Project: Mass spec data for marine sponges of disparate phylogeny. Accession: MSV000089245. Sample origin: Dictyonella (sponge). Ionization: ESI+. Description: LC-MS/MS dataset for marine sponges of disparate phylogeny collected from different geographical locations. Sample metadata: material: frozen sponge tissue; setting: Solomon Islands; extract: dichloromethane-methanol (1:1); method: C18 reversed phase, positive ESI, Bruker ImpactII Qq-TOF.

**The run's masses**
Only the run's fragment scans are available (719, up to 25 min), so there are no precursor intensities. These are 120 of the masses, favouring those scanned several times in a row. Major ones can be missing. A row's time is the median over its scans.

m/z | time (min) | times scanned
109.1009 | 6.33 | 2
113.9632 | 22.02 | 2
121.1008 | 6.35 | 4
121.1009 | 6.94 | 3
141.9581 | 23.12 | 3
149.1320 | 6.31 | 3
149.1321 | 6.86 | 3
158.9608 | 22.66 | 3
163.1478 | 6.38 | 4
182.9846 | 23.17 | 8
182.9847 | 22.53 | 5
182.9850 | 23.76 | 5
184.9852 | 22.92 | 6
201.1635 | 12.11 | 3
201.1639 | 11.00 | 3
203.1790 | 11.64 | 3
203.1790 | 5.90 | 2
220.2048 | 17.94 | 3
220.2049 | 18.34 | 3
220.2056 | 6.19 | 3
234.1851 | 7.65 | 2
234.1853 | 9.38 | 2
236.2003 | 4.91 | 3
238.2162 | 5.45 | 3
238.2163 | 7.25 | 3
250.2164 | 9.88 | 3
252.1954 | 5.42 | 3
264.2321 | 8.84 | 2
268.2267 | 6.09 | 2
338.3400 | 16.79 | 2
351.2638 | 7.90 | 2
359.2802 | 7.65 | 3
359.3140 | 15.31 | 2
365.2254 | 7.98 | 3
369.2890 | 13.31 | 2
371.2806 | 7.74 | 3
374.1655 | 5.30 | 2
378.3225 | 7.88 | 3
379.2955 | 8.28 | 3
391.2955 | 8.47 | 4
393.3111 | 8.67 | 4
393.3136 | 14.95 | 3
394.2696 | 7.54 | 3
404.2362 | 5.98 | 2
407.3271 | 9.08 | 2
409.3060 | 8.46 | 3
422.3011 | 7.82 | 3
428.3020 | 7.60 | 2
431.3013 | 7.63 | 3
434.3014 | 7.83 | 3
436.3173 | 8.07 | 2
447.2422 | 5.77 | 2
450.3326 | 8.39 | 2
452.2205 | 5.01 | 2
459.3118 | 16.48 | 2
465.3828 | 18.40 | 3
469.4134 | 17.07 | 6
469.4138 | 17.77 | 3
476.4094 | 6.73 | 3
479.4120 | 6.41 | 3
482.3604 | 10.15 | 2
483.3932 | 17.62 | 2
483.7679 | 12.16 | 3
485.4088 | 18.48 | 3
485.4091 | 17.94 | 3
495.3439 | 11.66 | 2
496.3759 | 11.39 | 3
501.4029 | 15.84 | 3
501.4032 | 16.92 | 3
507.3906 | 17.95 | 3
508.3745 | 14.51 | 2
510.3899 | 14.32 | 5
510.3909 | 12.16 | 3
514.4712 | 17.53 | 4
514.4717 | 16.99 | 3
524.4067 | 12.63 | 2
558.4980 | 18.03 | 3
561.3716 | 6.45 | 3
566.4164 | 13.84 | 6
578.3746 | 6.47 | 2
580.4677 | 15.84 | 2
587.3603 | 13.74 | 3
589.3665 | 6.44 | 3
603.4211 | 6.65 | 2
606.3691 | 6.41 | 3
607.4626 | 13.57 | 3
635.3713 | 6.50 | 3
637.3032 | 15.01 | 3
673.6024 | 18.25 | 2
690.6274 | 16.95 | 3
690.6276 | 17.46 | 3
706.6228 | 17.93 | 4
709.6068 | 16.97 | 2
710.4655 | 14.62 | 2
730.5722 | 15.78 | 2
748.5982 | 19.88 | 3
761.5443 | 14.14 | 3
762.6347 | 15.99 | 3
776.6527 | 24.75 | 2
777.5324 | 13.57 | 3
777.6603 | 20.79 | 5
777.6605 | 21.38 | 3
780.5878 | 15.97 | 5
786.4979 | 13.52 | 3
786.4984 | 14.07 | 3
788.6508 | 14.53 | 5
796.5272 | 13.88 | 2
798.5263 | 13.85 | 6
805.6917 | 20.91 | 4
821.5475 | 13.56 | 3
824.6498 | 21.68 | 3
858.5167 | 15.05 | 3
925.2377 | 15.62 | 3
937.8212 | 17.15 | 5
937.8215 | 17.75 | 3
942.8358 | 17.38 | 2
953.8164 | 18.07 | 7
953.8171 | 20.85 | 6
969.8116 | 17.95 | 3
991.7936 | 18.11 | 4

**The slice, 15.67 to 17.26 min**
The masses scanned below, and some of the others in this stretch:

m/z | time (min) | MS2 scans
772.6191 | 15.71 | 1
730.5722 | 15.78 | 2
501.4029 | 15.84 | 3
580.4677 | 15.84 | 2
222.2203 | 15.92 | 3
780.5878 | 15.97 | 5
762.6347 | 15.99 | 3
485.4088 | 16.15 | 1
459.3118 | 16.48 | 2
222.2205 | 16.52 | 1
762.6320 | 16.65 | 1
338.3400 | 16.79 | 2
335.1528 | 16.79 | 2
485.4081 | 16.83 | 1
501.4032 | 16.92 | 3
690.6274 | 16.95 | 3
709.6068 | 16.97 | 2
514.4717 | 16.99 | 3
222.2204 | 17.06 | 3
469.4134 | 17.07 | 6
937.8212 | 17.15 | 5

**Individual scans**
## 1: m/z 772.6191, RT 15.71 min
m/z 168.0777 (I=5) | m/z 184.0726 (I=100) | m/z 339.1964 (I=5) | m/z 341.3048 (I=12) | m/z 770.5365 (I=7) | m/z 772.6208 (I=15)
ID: ether phosphatidylcholine; PC O-36:2; C44H86NO7P; [M+H]+.
Peak assignments:
  168.0777 C5H15NO3P+
  184.0726 C5H15NO4P+
  339.1964 C22H27O3+
  341.3048 C21H41O3+
  772.6208 precursor

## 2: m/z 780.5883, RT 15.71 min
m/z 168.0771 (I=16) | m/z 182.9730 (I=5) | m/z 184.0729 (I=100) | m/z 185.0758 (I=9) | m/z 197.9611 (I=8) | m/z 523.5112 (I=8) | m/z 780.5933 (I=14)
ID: Best ion formula, uncertain: C45H83NO7P+. Likely class: Glycerophospholipids.
Peak assignments:
  168.0771 C5H15NO3P+
  184.0729 C5H15NO4P+
  780.5933 precursor

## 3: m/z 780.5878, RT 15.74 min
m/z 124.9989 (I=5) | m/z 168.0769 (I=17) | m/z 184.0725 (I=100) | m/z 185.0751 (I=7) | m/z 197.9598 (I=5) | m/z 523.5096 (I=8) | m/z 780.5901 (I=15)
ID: Ion formula C45H83NO7P+; adduct and structure open. Likely class: Glycerophospholipids.
Peak assignments:
  124.9989 C2H6O4P+
  168.0769 C5H15NO3P+
  184.0725 C5H15NO4P+
  523.5096 C34H67O3+
  780.5901 precursor

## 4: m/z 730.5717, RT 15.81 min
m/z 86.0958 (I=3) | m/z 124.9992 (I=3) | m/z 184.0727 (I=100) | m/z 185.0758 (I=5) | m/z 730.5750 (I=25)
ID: Best ion formula, uncertain: C41H81NO7P+.
Peak assignments:
  184.0727 C5H15NO4P+
  730.5750 precursor

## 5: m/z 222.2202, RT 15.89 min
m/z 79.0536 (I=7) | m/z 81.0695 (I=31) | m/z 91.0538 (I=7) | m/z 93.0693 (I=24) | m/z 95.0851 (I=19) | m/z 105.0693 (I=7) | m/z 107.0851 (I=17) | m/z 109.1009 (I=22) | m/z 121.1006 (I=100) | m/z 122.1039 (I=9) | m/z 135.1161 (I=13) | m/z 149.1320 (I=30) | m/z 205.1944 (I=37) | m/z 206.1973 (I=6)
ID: Ion formula C15H28N+; adduct and structure open.
Peak assignments:
  79.0536 C6H7+
  81.0695 C6H9+
  91.0538 C7H7+
  93.0693 C7H9+
  95.0851 C7H11+
  105.0693 C8H9+
  107.0851 C8H11+
  109.1009 C8H13+
  135.1161 C10H15+
  205.1944 C15H25+

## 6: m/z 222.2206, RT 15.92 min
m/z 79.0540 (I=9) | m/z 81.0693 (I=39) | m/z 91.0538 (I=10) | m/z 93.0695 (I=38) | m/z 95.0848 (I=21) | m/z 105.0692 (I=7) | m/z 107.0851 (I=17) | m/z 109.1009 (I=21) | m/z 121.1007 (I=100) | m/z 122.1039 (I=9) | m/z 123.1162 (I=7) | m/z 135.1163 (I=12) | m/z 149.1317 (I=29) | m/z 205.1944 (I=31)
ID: Ion formula C15H28N+; adduct and structure open.
Peak assignments:
  79.0540 C6H7+
  81.0693 C6H9+
  91.0538 C7H7+
  93.0695 C7H9+
  95.0848 C7H11+
  105.0692 C8H9+
  107.0851 C8H11+
  109.1009 C8H13+
  123.1162 C9H15+
  135.1163 C10H15+
  205.1944 C15H25+

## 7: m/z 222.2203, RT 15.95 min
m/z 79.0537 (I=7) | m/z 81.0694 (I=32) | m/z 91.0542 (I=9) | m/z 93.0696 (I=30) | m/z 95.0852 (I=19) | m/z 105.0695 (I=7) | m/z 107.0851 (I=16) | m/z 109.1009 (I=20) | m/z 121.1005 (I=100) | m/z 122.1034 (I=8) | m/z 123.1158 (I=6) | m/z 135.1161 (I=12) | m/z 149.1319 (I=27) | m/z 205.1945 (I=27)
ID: Ion formula C15H28N+; adduct and structure open.
Peak assignments:
  79.0537 C6H7+
  81.0694 C6H9+
  91.0542 C7H7+
  93.0696 C7H9+
  95.0852 C7H11+
  105.0695 C8H9+
  107.0851 C8H11+
  109.1009 C8H13+
  123.1158 C9H15+
  135.1161 C10H15+
  205.1945 C15H25+

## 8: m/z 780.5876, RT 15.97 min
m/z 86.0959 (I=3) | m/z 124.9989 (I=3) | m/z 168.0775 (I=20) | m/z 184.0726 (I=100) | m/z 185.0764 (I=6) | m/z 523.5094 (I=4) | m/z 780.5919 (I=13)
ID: Ion formula C45H83NO7P+; adduct and structure open. Likely class: Glycerophospholipids.
Peak assignments:
  168.0775 C5H15NO3P+
  184.0726 C5H15NO4P+
  523.5094 C34H67O3+
  780.5919 precursor

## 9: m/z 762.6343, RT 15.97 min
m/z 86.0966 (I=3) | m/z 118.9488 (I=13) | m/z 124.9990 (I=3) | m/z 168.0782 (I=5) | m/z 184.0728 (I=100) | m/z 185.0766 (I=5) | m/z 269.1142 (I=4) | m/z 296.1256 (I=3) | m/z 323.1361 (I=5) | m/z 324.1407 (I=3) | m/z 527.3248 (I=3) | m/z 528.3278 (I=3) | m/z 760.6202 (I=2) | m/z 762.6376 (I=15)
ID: Lipid: PC O-35:0 (C43H88NO7P, [M+H]+). Only the total of carbons and double bonds is known.
Peak assignments:
  168.0782 C5H15NO3P+
  184.0728 C5H15NO4P+
  762.6376 precursor

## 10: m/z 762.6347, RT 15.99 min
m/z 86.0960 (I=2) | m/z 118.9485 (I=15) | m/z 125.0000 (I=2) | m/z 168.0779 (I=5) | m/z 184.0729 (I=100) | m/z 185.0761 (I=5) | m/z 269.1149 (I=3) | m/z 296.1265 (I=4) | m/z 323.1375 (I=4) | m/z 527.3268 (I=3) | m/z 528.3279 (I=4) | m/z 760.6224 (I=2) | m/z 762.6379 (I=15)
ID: Lipid: PC O-35:0 (C43H88NO7P, [M+H]+).
Peak assignments:
  168.0779 C5H15NO3P+
  184.0729 C5H15NO4P+
  762.6379 precursor

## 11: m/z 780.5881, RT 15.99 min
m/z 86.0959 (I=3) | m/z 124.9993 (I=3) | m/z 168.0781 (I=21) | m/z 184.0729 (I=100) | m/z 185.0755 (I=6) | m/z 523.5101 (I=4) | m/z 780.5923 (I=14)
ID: Ion formula C45H83NO7P+; adduct and structure open. Likely class: Glycerophospholipids.
Peak assignments:
  168.0781 C5H15NO3P+
  184.0729 C5H15NO4P+
  780.5923 precursor

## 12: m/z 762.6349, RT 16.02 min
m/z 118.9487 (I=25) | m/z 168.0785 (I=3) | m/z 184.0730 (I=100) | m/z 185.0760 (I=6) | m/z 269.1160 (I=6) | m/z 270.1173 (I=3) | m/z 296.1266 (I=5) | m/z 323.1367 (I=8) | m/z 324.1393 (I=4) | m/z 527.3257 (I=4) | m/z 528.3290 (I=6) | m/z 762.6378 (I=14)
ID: [M+H]+ of PC O-35:0, C43H88NO7P (rule-based lipid annotation).
Peak assignments:
  184.0730 C5H15NO4P+
  762.6378 precursor

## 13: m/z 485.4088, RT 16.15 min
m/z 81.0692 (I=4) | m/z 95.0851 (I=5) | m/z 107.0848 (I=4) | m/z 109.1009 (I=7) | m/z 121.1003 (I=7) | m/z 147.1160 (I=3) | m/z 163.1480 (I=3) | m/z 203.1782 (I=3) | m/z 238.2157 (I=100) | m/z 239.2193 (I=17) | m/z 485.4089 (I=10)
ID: Best ion formula, uncertain: C31H53N2O2+. Likely class: Prenol lipids.
Peak assignments:
  95.0851 C7H11+
  107.0848 C8H11+
  109.1009 C8H13+
  238.2157 C15H28NO+
  485.4089 precursor

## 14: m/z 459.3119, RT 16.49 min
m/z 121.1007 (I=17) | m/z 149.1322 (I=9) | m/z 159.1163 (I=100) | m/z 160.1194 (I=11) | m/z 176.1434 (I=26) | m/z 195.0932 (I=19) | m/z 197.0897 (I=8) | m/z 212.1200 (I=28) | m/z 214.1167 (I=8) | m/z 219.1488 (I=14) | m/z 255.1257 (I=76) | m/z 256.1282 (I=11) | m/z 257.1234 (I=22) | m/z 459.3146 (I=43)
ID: Unknown.

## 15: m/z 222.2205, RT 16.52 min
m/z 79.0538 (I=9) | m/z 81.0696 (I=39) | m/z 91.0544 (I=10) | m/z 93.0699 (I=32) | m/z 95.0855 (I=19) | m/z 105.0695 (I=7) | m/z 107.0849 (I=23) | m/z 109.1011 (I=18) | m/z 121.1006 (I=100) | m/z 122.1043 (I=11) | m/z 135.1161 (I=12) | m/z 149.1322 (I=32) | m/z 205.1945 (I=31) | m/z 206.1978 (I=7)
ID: Ion formula C15H28N+; adduct and structure open.
Peak assignments:
  79.0538 C6H7+
  81.0696 C6H9+
  91.0544 C7H7+
  93.0699 C7H9+
  95.0855 C7H11+
  105.0695 C8H9+
  107.0849 C8H11+
  109.1011 C8H13+
  135.1161 C10H15+
  205.1945 C15H25+

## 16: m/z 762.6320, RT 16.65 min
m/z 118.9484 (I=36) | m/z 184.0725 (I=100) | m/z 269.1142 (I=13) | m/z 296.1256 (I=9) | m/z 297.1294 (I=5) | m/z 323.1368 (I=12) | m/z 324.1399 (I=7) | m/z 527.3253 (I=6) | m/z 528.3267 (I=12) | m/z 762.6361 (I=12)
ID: Lipid: PC O-35:0 (C43H88NO7P, [M+H]+).
Peak assignments:
  184.0725 C5H15NO4P+
  269.1142 C10H22O6P+
  762.6361 precursor

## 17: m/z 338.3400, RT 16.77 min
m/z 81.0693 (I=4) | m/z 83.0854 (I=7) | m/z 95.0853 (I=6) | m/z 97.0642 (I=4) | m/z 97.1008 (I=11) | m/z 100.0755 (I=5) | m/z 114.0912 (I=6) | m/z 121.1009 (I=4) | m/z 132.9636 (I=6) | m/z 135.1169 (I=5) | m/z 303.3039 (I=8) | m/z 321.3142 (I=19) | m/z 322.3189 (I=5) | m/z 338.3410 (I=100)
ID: Ion C22H44NO+, likely [M+H]+ of C22H43NO; structure open. Likely class: Fatty Acyls.
Peak assignments:
  81.0693 C6H9+
  83.0854 C6H11+
  95.0853 C7H11+
  97.0642 C6H9O+
  97.1008 C7H13+
  100.0755 C5H10NO+
  114.0912 C6H12NO+
  135.1169 C10H15+
  303.3039 C22H39+
  321.3142 C22H41O+
  338.3410 precursor

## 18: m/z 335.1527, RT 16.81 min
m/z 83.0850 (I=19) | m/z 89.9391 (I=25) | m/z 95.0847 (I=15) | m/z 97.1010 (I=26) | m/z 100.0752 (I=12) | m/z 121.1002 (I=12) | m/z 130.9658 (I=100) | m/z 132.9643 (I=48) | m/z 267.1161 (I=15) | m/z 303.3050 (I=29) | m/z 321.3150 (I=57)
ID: Low-mass fragments fit 97.1010 C7H13+, 83.0850 C6H11+.

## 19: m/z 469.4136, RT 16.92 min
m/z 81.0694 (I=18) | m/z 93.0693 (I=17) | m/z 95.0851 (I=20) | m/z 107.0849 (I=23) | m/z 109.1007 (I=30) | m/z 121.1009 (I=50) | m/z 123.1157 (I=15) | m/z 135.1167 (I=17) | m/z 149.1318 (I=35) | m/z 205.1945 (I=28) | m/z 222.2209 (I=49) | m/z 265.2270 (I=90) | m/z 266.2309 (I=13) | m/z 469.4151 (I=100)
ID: Ion C31H53N2O+, likely [M+H]+ of C31H52N2O; structure open. Likely class: Prenol lipids.
Candidates for C31H52N2O [M+H]+, with the chance of each:
  CC(C)=CCCC(C)(NC(=O)NC(C)(CCC=C(C)C)C1CC=C(C)CC1)C1CC=C(C)CC1, p=12%
  C=C1CCCC2(C)CCC(C(C)C)C(NC(=O)NC3C(C(C)C)CCC4(C)CCCC(=C)C34)C12, p=4%
  CC1=CCC(C(C)(C)NC(=O)NC(C)(C)C2CC=C(C)CCC=C(C)CC2)CCC(C)=CCC1, p=4%
  not listed, p=80%
Peak assignments:
  81.0694 C6H9+
  93.0693 C7H9+
  95.0851 C7H11+
  107.0849 C8H11+
  109.1007 C8H13+
  123.1157 C9H15+
  135.1167 C10H15+
  205.1945 C15H25+
  222.2209 C15H28N+
  265.2270 C16H29N2O+
  469.4151 precursor

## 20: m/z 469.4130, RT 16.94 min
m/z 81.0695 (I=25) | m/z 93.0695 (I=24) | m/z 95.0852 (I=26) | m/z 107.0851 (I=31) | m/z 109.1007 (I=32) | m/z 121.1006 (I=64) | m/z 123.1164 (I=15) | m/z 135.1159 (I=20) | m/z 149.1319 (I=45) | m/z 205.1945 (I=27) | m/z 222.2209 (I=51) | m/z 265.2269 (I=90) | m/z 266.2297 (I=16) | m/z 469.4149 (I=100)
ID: Ion C31H53N2O+, likely [M+H]+ of C31H52N2O; structure open. Likely class: Prenol lipids.
Candidates for C31H52N2O [M+H]+, with the chance of each:
  CC(C)=CCCC(C)(NC(=O)NC(C)(CCC=C(C)C)C1CC=C(C)CC1)C1CC=C(C)CC1, p=12%
  C=C1CCCC2(C)CCC(C(C)C)C(NC(=O)NC3C(C(C)C)CCC4(C)CCCC(=C)C34)C12, p=4%
  CC1=CCC(C(C)(C)NC(=O)NC(C)(C)C2CC=C(C)CCC=C(C)CC2)CCC(C)=CCC1, p=4%
  not listed, p=80%
Peak assignments:
  81.0695 C6H9+
  93.0695 C7H9+
  95.0852 C7H11+
  107.0851 C8H11+
  109.1007 C8H13+
  123.1164 C9H15+
  135.1159 C10H15+
  205.1945 C15H25+
  222.2209 C15H28N+
  265.2269 C16H29N2O+
  469.4149 precursor

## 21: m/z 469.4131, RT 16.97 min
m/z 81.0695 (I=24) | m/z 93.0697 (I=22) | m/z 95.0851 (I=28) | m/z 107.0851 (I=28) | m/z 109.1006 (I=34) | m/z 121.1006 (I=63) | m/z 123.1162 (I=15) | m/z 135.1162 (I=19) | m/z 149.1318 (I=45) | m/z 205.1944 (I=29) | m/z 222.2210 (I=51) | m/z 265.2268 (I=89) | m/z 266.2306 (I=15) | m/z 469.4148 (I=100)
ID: Ion C31H53N2O+, likely [M+H]+ of C31H52N2O; structure open.
Candidates for C31H52N2O [M+H]+, with the chance of each:
  CC(C)=CCCC(C)(NC(=O)NC(C)(CCC=C(C)C)C1CC=C(C)CC1)C1CC=C(C)CC1, p=12%
  C=C1CCCC2(C)CCC(C(C)C)C(NC(=O)NC3C(C(C)C)CCC4(C)CCCC(=C)C34)C12, p=4%
  CC1=CCC(C(C)(C)NC(=O)NC(C)(C)C2CC=C(C)CCC=C(C)CC2)CCC(C)=CCC1, p=4%
  not listed, p=80%
Peak assignments:
  81.0695 C6H9+
  93.0697 C7H9+
  95.0851 C7H11+
  107.0851 C8H11+
  109.1006 C8H13+
  123.1162 C9H15+
  135.1162 C10H15+
  205.1944 C15H25+
  222.2210 C15H28N+
  265.2268 C16H29N2O+
  469.4148 precursor

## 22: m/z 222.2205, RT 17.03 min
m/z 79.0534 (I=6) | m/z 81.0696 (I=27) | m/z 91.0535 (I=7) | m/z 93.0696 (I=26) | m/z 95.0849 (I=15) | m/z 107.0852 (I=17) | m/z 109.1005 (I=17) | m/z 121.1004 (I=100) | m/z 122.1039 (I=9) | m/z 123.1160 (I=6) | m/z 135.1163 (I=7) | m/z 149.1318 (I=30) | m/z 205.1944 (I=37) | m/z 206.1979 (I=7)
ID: Ion formula C15H28N+; adduct and structure open.
Peak assignments:
  79.0534 C6H7+
  81.0696 C6H9+
  91.0535 C7H7+
  93.0696 C7H9+
  95.0849 C7H11+
  107.0852 C8H11+
  109.1005 C8H13+
  123.1160 C9H15+
  135.1163 C10H15+
  205.1944 C15H25+

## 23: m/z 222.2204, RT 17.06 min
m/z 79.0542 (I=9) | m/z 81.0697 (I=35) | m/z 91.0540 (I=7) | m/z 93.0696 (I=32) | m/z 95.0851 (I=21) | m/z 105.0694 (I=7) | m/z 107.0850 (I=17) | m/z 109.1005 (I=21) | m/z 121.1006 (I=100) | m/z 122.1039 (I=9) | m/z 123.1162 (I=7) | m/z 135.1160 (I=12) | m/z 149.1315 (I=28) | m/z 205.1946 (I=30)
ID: Ion formula C15H28N+; adduct and structure open.
Peak assignments:
  79.0542 C6H7+
  81.0697 C6H9+
  91.0540 C7H7+
  93.0696 C7H9+
  95.0851 C7H11+
  105.0694 C8H9+
  107.0850 C8H11+
  109.1005 C8H13+
  123.1162 C9H15+
  135.1160 C10H15+
  205.1946 C15H25+

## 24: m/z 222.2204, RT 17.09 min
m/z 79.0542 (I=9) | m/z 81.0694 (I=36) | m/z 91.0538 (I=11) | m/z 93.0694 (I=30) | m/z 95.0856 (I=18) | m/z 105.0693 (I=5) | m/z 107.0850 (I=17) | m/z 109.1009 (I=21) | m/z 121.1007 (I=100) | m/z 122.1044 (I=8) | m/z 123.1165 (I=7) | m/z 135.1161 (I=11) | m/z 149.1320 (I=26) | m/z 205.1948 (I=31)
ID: Ion formula C15H28N+; adduct and structure open.
Peak assignments:
  79.0542 C6H7+
  81.0694 C6H9+
  91.0538 C7H7+
  93.0694 C7H9+
  95.0856 C7H11+
  105.0693 C8H9+
  107.0850 C8H11+
  109.1009 C8H13+
  123.1165 C9H15+
  135.1161 C10H15+
  205.1948 C15H25+

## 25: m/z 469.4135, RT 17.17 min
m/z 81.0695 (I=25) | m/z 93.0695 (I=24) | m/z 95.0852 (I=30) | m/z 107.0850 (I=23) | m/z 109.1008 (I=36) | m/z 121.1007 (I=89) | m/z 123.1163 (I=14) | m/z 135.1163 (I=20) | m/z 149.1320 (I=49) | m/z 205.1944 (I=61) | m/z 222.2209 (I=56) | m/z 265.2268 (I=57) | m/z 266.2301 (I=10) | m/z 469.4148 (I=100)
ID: Ion C31H53N2O+, likely [M+H]+ of C31H52N2O; structure open. Likely class: Prenol lipids.
Candidates for C31H52N2O [M+H]+, with the chance of each:
  CC(C)=CCCC(C)(NC(=O)NC(C)(CCC=C(C)C)C1CC=C(C)CC1)C1CC=C(C)CC1, p=12%
  C=C1CCCC2(C)CCC(C(C)C)C(NC(=O)NC3C(C(C)C)CCC4(C)CCCC(=C)C34)C12, p=4%
  CC1=CCC(C(C)(C)NC(=O)NC(C)(C)C2CC=C(C)CCC=C(C)CC2)CCC(C)=CCC1, p=4%
  not listed, p=80%
Peak assignments:
  81.0695 C6H9+
  93.0695 C7H9+
  95.0852 C7H11+
  107.0850 C8H11+
  109.1008 C8H13+
  123.1163 C9H15+
  135.1163 C10H15+
  205.1944 C15H25+
  222.2209 C15H28N+
  265.2268 C16H29N2O+
  469.4148 precursor

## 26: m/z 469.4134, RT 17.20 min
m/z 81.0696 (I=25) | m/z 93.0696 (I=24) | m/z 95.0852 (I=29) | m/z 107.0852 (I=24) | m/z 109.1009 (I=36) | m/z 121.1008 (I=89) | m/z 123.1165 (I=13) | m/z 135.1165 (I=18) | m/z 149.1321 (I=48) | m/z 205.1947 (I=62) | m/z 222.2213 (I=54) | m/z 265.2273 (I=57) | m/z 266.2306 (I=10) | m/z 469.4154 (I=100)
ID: Ion C31H53N2O+, likely [M+H]+ of C31H52N2O; structure open. Likely class: Prenol lipids.
Candidates for C31H52N2O [M+H]+, with the chance of each:
  CC(C)=CCCC(C)(NC(=O)NC(C)(CCC=C(C)C)C1CC=C(C)CC1)C1CC=C(C)CC1, p=12%
  C=C1CCCC2(C)CCC(C(C)C)C(NC(=O)NC3C(C(C)C)CCC4(C)CCCC(=C)C34)C12, p=4%
  CC1=CCC(C(C)(C)NC(=O)NC(C)(C)C2CC=C(C)CCC=C(C)CC2)CCC(C)=CCC1, p=4%
  not listed, p=80%
Peak assignments:
  81.0696 C6H9+
  93.0696 C7H9+
  95.0852 C7H11+
  107.0852 C8H11+
  109.1009 C8H13+
  123.1165 C9H15+
  135.1165 C10H15+
  205.1947 C15H25+
  222.2213 C15H28N+
  265.2273 C16H29N2O+
  469.4154 precursor

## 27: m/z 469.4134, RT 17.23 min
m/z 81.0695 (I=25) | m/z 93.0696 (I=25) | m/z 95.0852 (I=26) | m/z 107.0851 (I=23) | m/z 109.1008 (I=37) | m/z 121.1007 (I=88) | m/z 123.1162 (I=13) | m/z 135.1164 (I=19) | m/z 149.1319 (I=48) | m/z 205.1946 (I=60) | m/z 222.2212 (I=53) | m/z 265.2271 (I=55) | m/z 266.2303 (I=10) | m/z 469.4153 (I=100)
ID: Ion C31H53N2O+, likely [M+H]+ of C31H52N2O; structure open. Likely class: Prenol lipids.
Candidates for C31H52N2O [M+H]+, with the chance of each:
  CC(C)=CCCC(C)(NC(=O)NC(C)(CCC=C(C)C)C1CC=C(C)CC1)C1CC=C(C)CC1, p=12%
  C=C1CCCC2(C)CCC(C(C)C)C(NC(=O)NC3C(C(C)C)CCC4(C)CCCC(=C)C34)C12, p=4%
  CC1=CCC(C(C)(C)NC(=O)NC(C)(C)C2CC=C(C)CCC=C(C)CC2)CCC(C)=CCC1, p=4%
  not listed, p=80%
Peak assignments:
  81.0695 C6H9+
  93.0696 C7H9+
  95.0852 C7H11+
  107.0851 C8H11+
  109.1008 C8H13+
  123.1162 C9H15+
  135.1164 C10H15+
  205.1946 C15H25+
  222.2212 C15H28N+
  265.2271 C16H29N2O+
  469.4153 precursor

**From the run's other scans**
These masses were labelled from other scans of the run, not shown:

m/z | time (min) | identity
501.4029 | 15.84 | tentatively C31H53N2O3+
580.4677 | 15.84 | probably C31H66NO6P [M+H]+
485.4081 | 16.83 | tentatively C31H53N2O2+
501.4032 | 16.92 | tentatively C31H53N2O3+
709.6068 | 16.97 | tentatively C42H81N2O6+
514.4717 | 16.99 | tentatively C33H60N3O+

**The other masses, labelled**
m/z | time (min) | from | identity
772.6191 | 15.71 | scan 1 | PC O-36:2, C44H86NO7P [M+H]+
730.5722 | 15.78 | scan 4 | tentatively C41H81NO7P+
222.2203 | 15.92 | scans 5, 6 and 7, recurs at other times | C15H28N+ (perhaps background, or a peak's tail)
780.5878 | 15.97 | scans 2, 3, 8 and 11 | tentatively C45H83NO7P+
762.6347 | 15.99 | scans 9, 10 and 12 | PC O-35:0, C43H88NO7P [M+H]+
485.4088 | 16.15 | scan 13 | tentatively C31H53N2O2+
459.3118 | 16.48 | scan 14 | not assigned
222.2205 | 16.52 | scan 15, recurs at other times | C15H28N+ (perhaps background, or a peak's tail)
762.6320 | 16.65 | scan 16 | PC O-35:0, C43H88NO7P [M+H]+
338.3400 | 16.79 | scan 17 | probably C22H43NO [M+H]+
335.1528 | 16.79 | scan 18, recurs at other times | not assigned (perhaps background, or a peak's tail)
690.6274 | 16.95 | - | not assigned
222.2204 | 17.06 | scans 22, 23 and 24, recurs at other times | C15H28N+ (perhaps background, or a peak's tail)
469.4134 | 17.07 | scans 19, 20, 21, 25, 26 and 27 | probably C31H52N2O [M+H]+
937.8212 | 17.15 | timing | probably [2M+H]+ of the molecule that gives 469.4134 (C31H52N2O)

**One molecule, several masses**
- At 17.07 min, 2 masses probably come from one molecule, C31H52N2O: 469.4134 [M+H]+ and 937.8212 [2M+H]+.